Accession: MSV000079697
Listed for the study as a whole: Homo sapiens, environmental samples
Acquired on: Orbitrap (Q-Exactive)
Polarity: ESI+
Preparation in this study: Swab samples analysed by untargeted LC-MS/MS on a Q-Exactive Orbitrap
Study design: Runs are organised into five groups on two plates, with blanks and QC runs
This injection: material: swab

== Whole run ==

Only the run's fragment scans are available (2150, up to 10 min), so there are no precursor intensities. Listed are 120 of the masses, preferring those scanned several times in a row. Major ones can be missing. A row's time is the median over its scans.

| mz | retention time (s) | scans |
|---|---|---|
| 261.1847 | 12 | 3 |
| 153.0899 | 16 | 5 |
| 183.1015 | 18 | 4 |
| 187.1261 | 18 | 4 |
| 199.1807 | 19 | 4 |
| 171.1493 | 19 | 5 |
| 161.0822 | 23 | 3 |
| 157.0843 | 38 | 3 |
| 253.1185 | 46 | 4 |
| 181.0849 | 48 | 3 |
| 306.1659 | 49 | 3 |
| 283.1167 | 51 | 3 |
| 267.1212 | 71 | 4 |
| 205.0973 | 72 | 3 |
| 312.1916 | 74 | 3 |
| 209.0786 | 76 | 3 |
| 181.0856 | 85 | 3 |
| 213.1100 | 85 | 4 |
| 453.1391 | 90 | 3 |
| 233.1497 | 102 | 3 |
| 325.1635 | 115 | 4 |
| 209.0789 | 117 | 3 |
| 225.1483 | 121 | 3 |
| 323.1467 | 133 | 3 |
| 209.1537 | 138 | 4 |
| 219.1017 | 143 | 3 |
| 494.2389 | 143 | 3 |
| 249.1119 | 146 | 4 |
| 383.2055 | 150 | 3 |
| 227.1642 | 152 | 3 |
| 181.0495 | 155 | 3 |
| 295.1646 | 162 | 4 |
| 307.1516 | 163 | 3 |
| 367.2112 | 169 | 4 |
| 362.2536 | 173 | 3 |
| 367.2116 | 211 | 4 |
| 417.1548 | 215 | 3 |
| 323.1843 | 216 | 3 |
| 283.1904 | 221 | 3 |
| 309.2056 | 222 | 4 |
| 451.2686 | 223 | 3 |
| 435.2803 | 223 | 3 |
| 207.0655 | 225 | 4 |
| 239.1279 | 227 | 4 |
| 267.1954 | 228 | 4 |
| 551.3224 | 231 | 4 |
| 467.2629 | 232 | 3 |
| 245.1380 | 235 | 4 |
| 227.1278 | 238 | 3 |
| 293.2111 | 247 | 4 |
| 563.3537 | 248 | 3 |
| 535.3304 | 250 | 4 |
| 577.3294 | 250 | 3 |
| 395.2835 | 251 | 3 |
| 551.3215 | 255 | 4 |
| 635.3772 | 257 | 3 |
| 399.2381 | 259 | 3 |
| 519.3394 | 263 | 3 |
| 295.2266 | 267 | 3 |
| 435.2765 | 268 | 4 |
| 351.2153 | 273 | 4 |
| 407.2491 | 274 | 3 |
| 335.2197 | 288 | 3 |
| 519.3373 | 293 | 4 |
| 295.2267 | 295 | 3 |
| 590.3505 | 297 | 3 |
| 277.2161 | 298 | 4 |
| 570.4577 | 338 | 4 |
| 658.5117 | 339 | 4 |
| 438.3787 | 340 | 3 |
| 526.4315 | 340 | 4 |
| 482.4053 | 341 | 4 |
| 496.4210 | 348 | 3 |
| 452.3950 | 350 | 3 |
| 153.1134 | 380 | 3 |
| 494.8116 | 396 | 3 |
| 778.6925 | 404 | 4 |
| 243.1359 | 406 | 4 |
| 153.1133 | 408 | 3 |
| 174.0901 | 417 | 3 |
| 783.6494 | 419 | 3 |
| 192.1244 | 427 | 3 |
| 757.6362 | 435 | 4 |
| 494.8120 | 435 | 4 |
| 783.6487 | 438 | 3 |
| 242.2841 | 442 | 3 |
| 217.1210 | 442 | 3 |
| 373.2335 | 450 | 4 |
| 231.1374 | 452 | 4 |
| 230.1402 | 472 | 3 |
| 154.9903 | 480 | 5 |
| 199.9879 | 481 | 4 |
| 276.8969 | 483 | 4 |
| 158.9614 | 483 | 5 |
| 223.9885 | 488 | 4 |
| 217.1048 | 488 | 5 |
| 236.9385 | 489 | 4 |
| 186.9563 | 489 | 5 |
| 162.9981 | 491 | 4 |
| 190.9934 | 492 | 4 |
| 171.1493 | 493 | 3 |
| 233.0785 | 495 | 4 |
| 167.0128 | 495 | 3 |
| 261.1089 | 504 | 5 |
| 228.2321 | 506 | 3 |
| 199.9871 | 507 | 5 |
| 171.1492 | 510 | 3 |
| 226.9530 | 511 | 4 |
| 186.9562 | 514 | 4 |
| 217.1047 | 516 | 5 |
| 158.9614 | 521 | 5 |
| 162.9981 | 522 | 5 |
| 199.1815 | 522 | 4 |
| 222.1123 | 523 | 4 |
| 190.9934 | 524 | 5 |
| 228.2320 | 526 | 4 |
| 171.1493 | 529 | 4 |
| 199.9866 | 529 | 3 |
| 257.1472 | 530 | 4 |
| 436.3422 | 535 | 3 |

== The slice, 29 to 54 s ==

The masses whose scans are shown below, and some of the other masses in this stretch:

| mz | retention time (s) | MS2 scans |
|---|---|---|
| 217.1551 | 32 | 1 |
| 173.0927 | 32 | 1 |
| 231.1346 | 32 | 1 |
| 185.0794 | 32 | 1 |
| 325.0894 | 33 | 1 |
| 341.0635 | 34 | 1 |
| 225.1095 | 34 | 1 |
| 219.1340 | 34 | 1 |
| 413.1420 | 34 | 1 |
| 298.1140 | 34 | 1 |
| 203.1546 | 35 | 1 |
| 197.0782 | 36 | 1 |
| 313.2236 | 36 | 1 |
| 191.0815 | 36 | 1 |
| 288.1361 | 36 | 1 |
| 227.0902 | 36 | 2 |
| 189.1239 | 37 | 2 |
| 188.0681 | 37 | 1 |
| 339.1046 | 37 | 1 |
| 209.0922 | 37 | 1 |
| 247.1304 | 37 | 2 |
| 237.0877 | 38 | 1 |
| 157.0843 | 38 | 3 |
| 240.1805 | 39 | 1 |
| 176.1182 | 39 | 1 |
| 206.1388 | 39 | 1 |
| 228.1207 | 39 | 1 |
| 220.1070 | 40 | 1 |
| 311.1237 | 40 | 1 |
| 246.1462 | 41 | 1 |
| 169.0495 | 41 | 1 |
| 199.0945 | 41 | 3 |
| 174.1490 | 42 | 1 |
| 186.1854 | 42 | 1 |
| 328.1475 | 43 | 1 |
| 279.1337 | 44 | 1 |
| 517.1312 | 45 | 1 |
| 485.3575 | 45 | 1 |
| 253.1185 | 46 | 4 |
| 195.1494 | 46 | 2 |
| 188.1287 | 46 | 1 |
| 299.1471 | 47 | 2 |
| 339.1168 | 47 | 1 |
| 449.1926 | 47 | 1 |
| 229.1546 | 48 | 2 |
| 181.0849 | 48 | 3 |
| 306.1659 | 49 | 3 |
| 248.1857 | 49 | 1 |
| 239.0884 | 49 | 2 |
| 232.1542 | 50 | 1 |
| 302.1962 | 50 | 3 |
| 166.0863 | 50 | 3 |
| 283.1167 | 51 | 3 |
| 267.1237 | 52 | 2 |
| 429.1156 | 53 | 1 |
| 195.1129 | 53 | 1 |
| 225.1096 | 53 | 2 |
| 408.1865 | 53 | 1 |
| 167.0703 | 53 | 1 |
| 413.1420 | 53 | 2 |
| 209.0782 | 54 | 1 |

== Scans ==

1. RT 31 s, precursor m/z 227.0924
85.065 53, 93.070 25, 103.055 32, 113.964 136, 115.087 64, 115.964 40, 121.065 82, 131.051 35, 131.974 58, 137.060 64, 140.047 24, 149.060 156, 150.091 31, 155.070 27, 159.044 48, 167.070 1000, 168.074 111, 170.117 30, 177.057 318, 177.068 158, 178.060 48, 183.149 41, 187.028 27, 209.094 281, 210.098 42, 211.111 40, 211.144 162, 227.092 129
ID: Ion C11H15O5+, likely [M+H]+ of C11H14O5; structure open.

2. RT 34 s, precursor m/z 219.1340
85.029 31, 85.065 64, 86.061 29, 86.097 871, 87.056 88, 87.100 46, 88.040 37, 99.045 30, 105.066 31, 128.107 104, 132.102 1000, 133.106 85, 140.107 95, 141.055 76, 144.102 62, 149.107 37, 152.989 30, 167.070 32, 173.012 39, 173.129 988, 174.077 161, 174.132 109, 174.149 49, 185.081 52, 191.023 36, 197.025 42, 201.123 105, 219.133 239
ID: Formula C9H18N2O4, ion [M+H]+. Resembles Serylleucine (CC(C)CC(NC(=O)C(N)CO)C(=O)O) but not peak for peak; possibly an isomer. (Carboxylic acids and derivatives).
Fragment ions: 219.133 C9H19N2O4+ (precursor); 201.123 C9H17N2O3+; 173.129 C8H17N2O2+; 132.102 C6H14NO2+; 87.056 C3H7N2O+; 86.097 C5H12N+

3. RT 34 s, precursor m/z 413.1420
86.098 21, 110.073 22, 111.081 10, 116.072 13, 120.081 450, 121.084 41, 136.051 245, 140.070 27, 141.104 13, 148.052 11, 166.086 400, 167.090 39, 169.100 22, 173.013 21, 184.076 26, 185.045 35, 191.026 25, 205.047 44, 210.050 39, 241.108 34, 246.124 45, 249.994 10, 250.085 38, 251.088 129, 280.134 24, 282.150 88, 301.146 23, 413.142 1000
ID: Mass differences fit C6H10O5 to 251.088. Low-mass fragments fit 120.081 C8H10N+. Commonly read as 120.081 (phenylalanine immonium), though other structures fit. No confident formula. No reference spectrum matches.

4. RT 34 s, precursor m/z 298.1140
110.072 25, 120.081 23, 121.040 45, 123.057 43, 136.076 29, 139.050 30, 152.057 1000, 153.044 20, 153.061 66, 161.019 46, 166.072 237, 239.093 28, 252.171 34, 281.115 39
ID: Composition C11H16N5O5+; not identified further. Confidence 1.00.
Fragment ions: 166.072 C6H8N5O+; 161.019 C4H5N2O5+; 152.057 C5H6N5O+; 121.040 C6H5N2O+

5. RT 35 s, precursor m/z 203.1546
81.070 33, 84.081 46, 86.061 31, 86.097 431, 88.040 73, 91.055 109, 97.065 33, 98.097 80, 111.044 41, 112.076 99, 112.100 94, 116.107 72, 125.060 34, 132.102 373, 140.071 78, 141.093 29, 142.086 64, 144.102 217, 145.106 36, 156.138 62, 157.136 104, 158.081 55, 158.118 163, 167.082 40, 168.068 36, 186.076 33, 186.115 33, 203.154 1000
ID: Composition C13H19N2+; not identified further. This scan alone may not settle the call.

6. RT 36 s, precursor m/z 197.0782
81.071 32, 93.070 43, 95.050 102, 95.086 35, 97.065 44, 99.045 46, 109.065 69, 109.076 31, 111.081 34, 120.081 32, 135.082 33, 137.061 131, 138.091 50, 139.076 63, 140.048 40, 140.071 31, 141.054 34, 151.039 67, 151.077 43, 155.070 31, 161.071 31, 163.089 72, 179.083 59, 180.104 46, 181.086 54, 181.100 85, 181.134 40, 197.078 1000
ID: Low-mass fragments fit 140.071 C7H10NO2+, 111.081 C7H11O+, 99.045 C5H7O2+, 97.065 C6H9O+, 95.086 C7H11+, 81.071 C6H9+. No confident formula. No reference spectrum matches.

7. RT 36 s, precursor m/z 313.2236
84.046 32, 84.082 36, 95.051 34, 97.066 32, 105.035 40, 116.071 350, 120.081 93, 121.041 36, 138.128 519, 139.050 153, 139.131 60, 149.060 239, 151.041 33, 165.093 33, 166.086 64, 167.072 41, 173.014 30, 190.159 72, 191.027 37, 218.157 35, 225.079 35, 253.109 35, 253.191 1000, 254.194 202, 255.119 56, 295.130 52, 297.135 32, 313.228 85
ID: Low-mass fragments fit 139.050 C6H7N2O2+, 138.128 C9H16N+, 120.081 C8H10N+, 116.071 C5H10NO2+. Candidate ion formulas, none certain: C15H29N4O3+ 0.38. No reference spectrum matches.

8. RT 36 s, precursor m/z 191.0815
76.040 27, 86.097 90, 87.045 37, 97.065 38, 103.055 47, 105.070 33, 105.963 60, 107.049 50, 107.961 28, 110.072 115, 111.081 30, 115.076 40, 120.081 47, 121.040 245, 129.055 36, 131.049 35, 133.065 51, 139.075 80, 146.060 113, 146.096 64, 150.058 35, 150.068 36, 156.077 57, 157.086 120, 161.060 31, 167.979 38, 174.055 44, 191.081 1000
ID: Tentative composition C10H11N2O2+. This ion alone may not settle the call. Confidence 0.87.
Fragment ions: 191.081 C10H11N2O2+ (precursor); 174.055 C10H8NO2+; 150.068 C9H10O2+•; 146.060 C9H8NO+; 133.065 C9H9O+; 131.049 C9H7O+; 121.040 C6H5N2O+; 120.081 C8H10N+; 107.049 C7H7O+; 105.070 C8H9+; 103.055 C8H7+; 97.065 C6H9O+; 87.045 C4H7O2+; 76.040 C2H6NO2+

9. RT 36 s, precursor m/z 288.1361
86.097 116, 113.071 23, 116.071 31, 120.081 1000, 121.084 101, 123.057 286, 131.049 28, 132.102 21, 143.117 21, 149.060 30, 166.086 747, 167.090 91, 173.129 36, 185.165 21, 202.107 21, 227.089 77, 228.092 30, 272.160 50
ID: Low-mass fragments fit 120.081 C8H10N+, 86.097 C5H12N+. Commonly read as 120.081 (phenylalanine immonium), though other structures fit. No confident formula. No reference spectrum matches.

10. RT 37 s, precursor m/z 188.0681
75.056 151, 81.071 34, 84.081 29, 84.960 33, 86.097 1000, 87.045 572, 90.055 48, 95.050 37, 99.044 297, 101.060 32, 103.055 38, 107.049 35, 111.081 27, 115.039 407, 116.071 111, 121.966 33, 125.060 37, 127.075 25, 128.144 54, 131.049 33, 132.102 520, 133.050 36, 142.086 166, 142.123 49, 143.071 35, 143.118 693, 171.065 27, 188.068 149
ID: Composition C9H11NNaO2+; not identified further. This ion alone may not settle the call. Much of the strong signal is not assigned to this ion.

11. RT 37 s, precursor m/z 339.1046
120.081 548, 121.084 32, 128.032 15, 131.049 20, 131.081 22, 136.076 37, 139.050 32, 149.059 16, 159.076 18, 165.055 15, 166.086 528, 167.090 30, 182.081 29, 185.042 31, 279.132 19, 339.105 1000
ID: Low-mass fragments fit 139.050 C6H7N2O2+, 136.076 C8H10NO+, 120.081 C8H10N+. Commonly read as 120.081 (phenylalanine immonium), though other structures fit. Candidate ion formulas, none certain: C12H15N6O6+ 0.10. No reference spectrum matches.

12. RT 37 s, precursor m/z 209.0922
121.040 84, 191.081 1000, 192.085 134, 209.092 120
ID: Tentative composition C10H13N2O3+. Confidence 0.56.
Fragment ions: 209.092 C10H13N2O3+ (precursor); 191.081 C10H11N2O2+; 121.040 C6H5N2O+

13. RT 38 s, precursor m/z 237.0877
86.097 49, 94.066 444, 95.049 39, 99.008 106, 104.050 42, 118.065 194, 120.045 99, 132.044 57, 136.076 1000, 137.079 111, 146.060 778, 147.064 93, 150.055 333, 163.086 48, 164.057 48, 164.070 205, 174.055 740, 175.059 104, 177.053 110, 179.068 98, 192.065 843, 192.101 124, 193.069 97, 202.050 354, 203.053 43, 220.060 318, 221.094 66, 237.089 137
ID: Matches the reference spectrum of Formylkynurenine. Formula C11H12N2O4, ion [M+H]+, structure NC(CC(=O)c1ccccc1NC=O)C(=O)O. A positional isomer or stereoisomer could give the same spectrum.
Fragment ions: 237.089 C11H13N2O4+ (precursor); 220.060 C11H10NO4+; 202.050 C11H8NO3+; 192.065 C10H10NO3+; 174.055 C10H8NO2+; 164.070 C9H10NO2+ (piece *CC(=O)c1ccccc1NC=O); 163.086 C9H11N2O+; 150.055 C8H8NO2+ (piece *C(=O)c1ccccc1NC=O); 146.060 C9H8NO+; 136.076 C8H10NO+; 132.044 C8H6NO+; 120.045 C7H6NO+ (piece *c1ccccc1NC=O); 118.065 C8H8N+; 104.050 C7H6N+; 99.008 C4H3O3+; 94.066 C6H8N+

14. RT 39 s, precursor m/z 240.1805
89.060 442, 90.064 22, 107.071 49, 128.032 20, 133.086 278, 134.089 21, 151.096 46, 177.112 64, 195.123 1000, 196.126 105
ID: [M+NH4]+ of C10H22O5, probably 3,6,9,12-Tetraoxatetradecan-1-ol, CCOCCOCCOCCOCCO. Confidence 0.73.
Fragment ions: 195.123 C8H19O5+; 177.112 C8H17O4+; 151.096 C6H15O4+ (piece *OCCOCCOCCO); 107.071 C4H11O3+ (piece *OCCOCCO); 89.060 C4H9O2+
Possible structures for C10H22O5 [M+NH4]+ (probability): 73% 3,6,9,12-Tetraoxatetradecan-1-ol, CCOCCOCCOCCOCCO; 27% none of these

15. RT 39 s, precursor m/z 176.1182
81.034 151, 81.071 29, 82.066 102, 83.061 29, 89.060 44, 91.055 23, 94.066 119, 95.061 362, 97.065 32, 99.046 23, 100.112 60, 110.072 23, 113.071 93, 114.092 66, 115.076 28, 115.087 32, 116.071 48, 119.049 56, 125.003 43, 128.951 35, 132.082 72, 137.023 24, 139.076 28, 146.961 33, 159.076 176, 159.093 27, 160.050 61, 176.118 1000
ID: Tentative composition C10H14N3+.

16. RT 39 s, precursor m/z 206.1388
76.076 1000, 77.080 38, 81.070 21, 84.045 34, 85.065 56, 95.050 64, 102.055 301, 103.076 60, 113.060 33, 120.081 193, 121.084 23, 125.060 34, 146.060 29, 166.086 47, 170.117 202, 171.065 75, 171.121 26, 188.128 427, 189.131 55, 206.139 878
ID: Formula C9H19NO4, ion [M+H]+. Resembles Dexpanthenol (OCC(C)(C)C(O)C(=O)NCCCO) but not peak for peak; possibly an isomer. Class: Fatty Acyls.
Fragment ions: 206.139 C9H20NO4+ (precursor); 188.128 C9H18NO3+; 170.117 C9H16NO2+; 113.060 C6H9O2+; 103.076 C5H11O2+; 102.055 C4H8NO2+; 95.050 C6H7O+; 85.065 C5H9O+; 84.045 C4H6NO+; 76.076 C3H10NO+

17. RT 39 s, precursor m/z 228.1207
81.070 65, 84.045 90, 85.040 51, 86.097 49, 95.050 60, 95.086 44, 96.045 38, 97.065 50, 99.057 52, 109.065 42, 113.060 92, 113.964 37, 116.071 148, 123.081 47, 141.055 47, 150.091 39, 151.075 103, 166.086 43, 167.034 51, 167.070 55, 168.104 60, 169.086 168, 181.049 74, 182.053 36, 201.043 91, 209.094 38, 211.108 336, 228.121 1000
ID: Tentative composition C9H19NNaO4+. This ion alone may not settle the call. Confidence 0.75.
Fragment ions: 228.121 C9H19NNaO4+ (precursor); 169.086 C9H13O3+; 151.075 C9H11O2+; 150.091 C9H12NO+; 141.055 C7H9O3+; 116.071 C5H10NO2+; 113.060 C6H9O2+; 109.065 C7H9O+; 97.065 C6H9O+; 96.045 C5H6NO+; 95.086 C7H11+; 95.050 C6H7O+; 86.097 C5H12N+; 84.045 C4H6NO+; 81.070 C6H9+

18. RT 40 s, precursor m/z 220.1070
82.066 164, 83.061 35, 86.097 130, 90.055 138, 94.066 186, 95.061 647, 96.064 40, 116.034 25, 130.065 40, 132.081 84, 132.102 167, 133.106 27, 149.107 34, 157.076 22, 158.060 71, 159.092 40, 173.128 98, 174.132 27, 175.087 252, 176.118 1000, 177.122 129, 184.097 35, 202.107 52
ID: Ion C11H14N3O2+, likely [M+H]+ of C11H13N3O2; structure open. Confidence 0.78.
Fragment ions: 176.118 C10H14N3+; 175.087 C10H11N2O+; 159.092 C10H11N2+; 158.060 C10H8NO+; 132.081 C9H10N+; 130.065 C9H8N+; 95.061 C5H7N2+; 94.066 C6H8N+; 90.055 C3H8NO2+; 82.066 C5H8N+

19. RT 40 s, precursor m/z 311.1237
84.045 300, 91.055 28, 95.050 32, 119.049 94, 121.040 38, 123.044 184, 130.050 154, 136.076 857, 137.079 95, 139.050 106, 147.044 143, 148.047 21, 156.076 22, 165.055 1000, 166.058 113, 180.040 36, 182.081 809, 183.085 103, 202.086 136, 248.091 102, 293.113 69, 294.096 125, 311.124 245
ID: C14H18N2O6, seen as [M+H]+. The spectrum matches Glutamyltyrosine, NC(CCC(O)=NC(Cc1ccc(O)cc1)C(=O)O)C(=O)O (MSI level 2). (Organic acids and derivatives / Carboxylic acids and derivatives).
Fragment ions: 311.124 C14H19N2O6+ (precursor); 248.091 C13H14NO4+; 202.086 C12H12NO2+; 182.081 C9H12NO3+; 165.055 C9H9O3+ (piece *C(Cc1ccc(O)cc1)C(=O)O); 147.044 C9H7O2+; 136.076 C8H10NO+ tyrosine immonium; 130.050 C5H8NO3+; 123.044 C7H7O2+; 119.049 C8H7O+; 84.045 C4H6NO+

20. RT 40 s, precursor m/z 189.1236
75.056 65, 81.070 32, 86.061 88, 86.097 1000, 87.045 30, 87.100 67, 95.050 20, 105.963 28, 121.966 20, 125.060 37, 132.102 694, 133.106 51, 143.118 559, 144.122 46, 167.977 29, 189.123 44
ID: Ion C8H17N2O3+, likely [M+H]+ of C8H16N2O3; structure open. Confidence 0.95. Likely class: Carboxylic acids and derivatives.
Fragment ions: 189.123 C8H17N2O3+ (precursor); 143.118 C7H15N2O+; 132.102 C6H14NO2+; 86.097 C5H12N+; 86.061 C4H8NO+; 75.056 C2H7N2O+
Possible structures for C8H16N2O3 [M+H]+ (probability): 15% Gly-Ile, CCC(C)C(NC(=O)CN)C(=O)O; 12% Gly-Leu, CC(C)CC(NC(=O)CN)C(=O)O; 73% none of these

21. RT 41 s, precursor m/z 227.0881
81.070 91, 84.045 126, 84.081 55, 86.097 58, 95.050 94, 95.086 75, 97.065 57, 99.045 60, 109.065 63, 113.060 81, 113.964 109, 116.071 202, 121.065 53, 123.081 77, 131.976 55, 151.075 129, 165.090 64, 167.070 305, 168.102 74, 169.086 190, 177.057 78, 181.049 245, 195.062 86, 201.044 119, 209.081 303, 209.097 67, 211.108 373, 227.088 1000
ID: Mass differences fit CH4O to 195.062. Low-mass fragments fit 113.060 C6H9O2+, 99.045 C5H7O2+, 97.065 C6H9O+, 95.086 C7H11+, 81.070 C6H9+. No confident formula. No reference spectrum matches.

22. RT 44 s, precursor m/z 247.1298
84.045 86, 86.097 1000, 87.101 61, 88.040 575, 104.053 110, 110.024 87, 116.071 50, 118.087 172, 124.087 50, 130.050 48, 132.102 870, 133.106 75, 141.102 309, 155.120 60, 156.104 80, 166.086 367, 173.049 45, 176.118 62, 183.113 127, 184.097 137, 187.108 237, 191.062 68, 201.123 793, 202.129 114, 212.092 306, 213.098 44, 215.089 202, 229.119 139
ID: Ion C10H19N2O5+, likely [M+H]+ of C10H18N2O5; structure open. Confidence 0.99.
Fragment ions: 229.119 C10H17N2O4+; 212.092 C10H14NO4+; 201.123 C9H17N2O3+; 187.108 C8H15N2O3+; 184.097 C9H14NO3+; 183.113 C9H15N2O2+; 166.086 C9H12NO2+; 141.102 C7H13N2O+; 132.102 C6H14NO2+; 130.050 C5H8NO3+; 118.087 C5H12NO2+; 116.071 C5H10NO2+; 110.024 C5H4NO2+; 88.040 C3H6NO2+; 86.097 C5H12N+; 84.045 C4H6NO+

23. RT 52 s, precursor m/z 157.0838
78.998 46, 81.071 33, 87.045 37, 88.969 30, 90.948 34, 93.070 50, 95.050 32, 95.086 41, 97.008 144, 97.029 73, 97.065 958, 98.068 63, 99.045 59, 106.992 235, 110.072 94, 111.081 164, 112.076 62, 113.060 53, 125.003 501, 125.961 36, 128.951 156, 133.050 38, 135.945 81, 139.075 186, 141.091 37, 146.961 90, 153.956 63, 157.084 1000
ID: Tentative composition C6H14NaO3+. This spectrum alone may not be enough to confirm it.

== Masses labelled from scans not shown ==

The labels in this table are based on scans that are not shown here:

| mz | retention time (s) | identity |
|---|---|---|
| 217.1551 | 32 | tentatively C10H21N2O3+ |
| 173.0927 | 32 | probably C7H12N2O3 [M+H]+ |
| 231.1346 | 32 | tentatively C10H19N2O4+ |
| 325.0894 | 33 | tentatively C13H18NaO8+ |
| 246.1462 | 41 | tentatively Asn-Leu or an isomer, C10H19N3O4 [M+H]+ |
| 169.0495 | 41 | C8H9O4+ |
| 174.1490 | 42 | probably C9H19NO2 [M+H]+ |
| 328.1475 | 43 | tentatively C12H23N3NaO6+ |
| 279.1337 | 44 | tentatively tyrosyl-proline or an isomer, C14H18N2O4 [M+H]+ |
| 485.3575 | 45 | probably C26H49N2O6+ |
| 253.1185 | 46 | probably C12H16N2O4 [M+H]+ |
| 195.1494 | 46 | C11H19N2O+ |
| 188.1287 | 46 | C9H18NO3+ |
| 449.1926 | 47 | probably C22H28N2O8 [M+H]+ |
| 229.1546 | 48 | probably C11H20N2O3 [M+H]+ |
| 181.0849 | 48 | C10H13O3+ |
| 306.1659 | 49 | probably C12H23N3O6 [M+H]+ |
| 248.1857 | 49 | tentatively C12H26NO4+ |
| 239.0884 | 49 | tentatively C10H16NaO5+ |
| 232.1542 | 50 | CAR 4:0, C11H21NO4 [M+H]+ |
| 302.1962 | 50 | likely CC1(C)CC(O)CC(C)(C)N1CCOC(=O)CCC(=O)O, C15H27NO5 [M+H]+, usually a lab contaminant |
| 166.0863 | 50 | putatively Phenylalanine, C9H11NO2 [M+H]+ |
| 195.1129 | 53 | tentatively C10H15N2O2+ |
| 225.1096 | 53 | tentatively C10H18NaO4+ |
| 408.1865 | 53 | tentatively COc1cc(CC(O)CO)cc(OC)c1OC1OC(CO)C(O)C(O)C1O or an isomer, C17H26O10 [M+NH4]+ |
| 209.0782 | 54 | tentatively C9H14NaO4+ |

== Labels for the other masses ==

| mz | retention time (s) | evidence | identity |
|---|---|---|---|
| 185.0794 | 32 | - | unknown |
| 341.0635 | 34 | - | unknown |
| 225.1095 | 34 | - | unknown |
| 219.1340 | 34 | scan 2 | tentatively Serylleucine or an isomer, C9H18N2O4 [M+H]+ |
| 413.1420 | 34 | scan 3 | unknown |
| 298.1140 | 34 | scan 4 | C11H16N5O5+ |
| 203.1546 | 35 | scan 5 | probably C13H19N2+ |
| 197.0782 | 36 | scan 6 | unknown |
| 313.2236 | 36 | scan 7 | unknown |
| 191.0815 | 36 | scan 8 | tentatively C10H11N2O2+ |
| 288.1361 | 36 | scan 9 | unknown |
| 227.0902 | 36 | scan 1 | probably C11H14O5 [M+H]+ |
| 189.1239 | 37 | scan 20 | probably C8H16N2O3 [M+H]+ |
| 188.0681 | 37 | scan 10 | probably C9H11NNaO2+ (the spectrum may be mixed) |
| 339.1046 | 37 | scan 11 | unknown |
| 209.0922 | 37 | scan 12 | tentatively C10H13N2O3+ |
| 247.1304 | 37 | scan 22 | probably C10H18N2O5 [M+H]+ |
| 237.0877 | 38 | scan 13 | putatively Formylkynurenine, C11H12N2O4 [M+H]+ |
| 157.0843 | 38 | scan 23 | tentatively C6H14NaO3+ |
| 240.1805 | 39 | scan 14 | likely 3,6,9,12-Tetraoxatetradecan-1-ol, C10H22O5 [M+NH4]+, usually a lab contaminant |
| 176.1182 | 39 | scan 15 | tentatively C10H14N3+ |
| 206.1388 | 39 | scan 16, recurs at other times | tentatively Dexpanthenol or an isomer, C9H19NO4 [M+H]+ (perhaps background, or a peak's tail) |
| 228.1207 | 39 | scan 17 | tentatively C9H19NNaO4+ |
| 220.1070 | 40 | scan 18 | probably C11H13N3O2 [M+H]+ |
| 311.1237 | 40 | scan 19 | putatively Glutamyltyrosine, C14H18N2O6 [M+H]+ |
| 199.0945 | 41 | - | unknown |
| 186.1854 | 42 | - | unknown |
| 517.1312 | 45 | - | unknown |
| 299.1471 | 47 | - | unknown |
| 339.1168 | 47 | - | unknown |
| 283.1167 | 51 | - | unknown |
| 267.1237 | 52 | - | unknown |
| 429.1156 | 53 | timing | probably [M+K]+ of the molecule that gives 408.1865 (tentatively COc1cc(CC(O)CO)cc(OC)c1OC1OC(CO)C(O)C(O)C1O or an isomer) |
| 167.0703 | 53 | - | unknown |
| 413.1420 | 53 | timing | probably [M+Na]+ of the molecule that gives 408.1865 (tentatively COc1cc(CC(O)CO)cc(OC)c1OC1OC(CO)C(O)C(O)C1O or an isomer) |

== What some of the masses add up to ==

- At 53 s, 3 masses probably come from one molecule, tentatively COc1cc(CC(O)CO)cc(OC)c1OC1OC(CO)C(O)C(O)C1O or an isomer (C17H26O10): 408.1865 [M+NH4]+, 413.1420 [M+Na]+ and 429.1156 [M+K]+.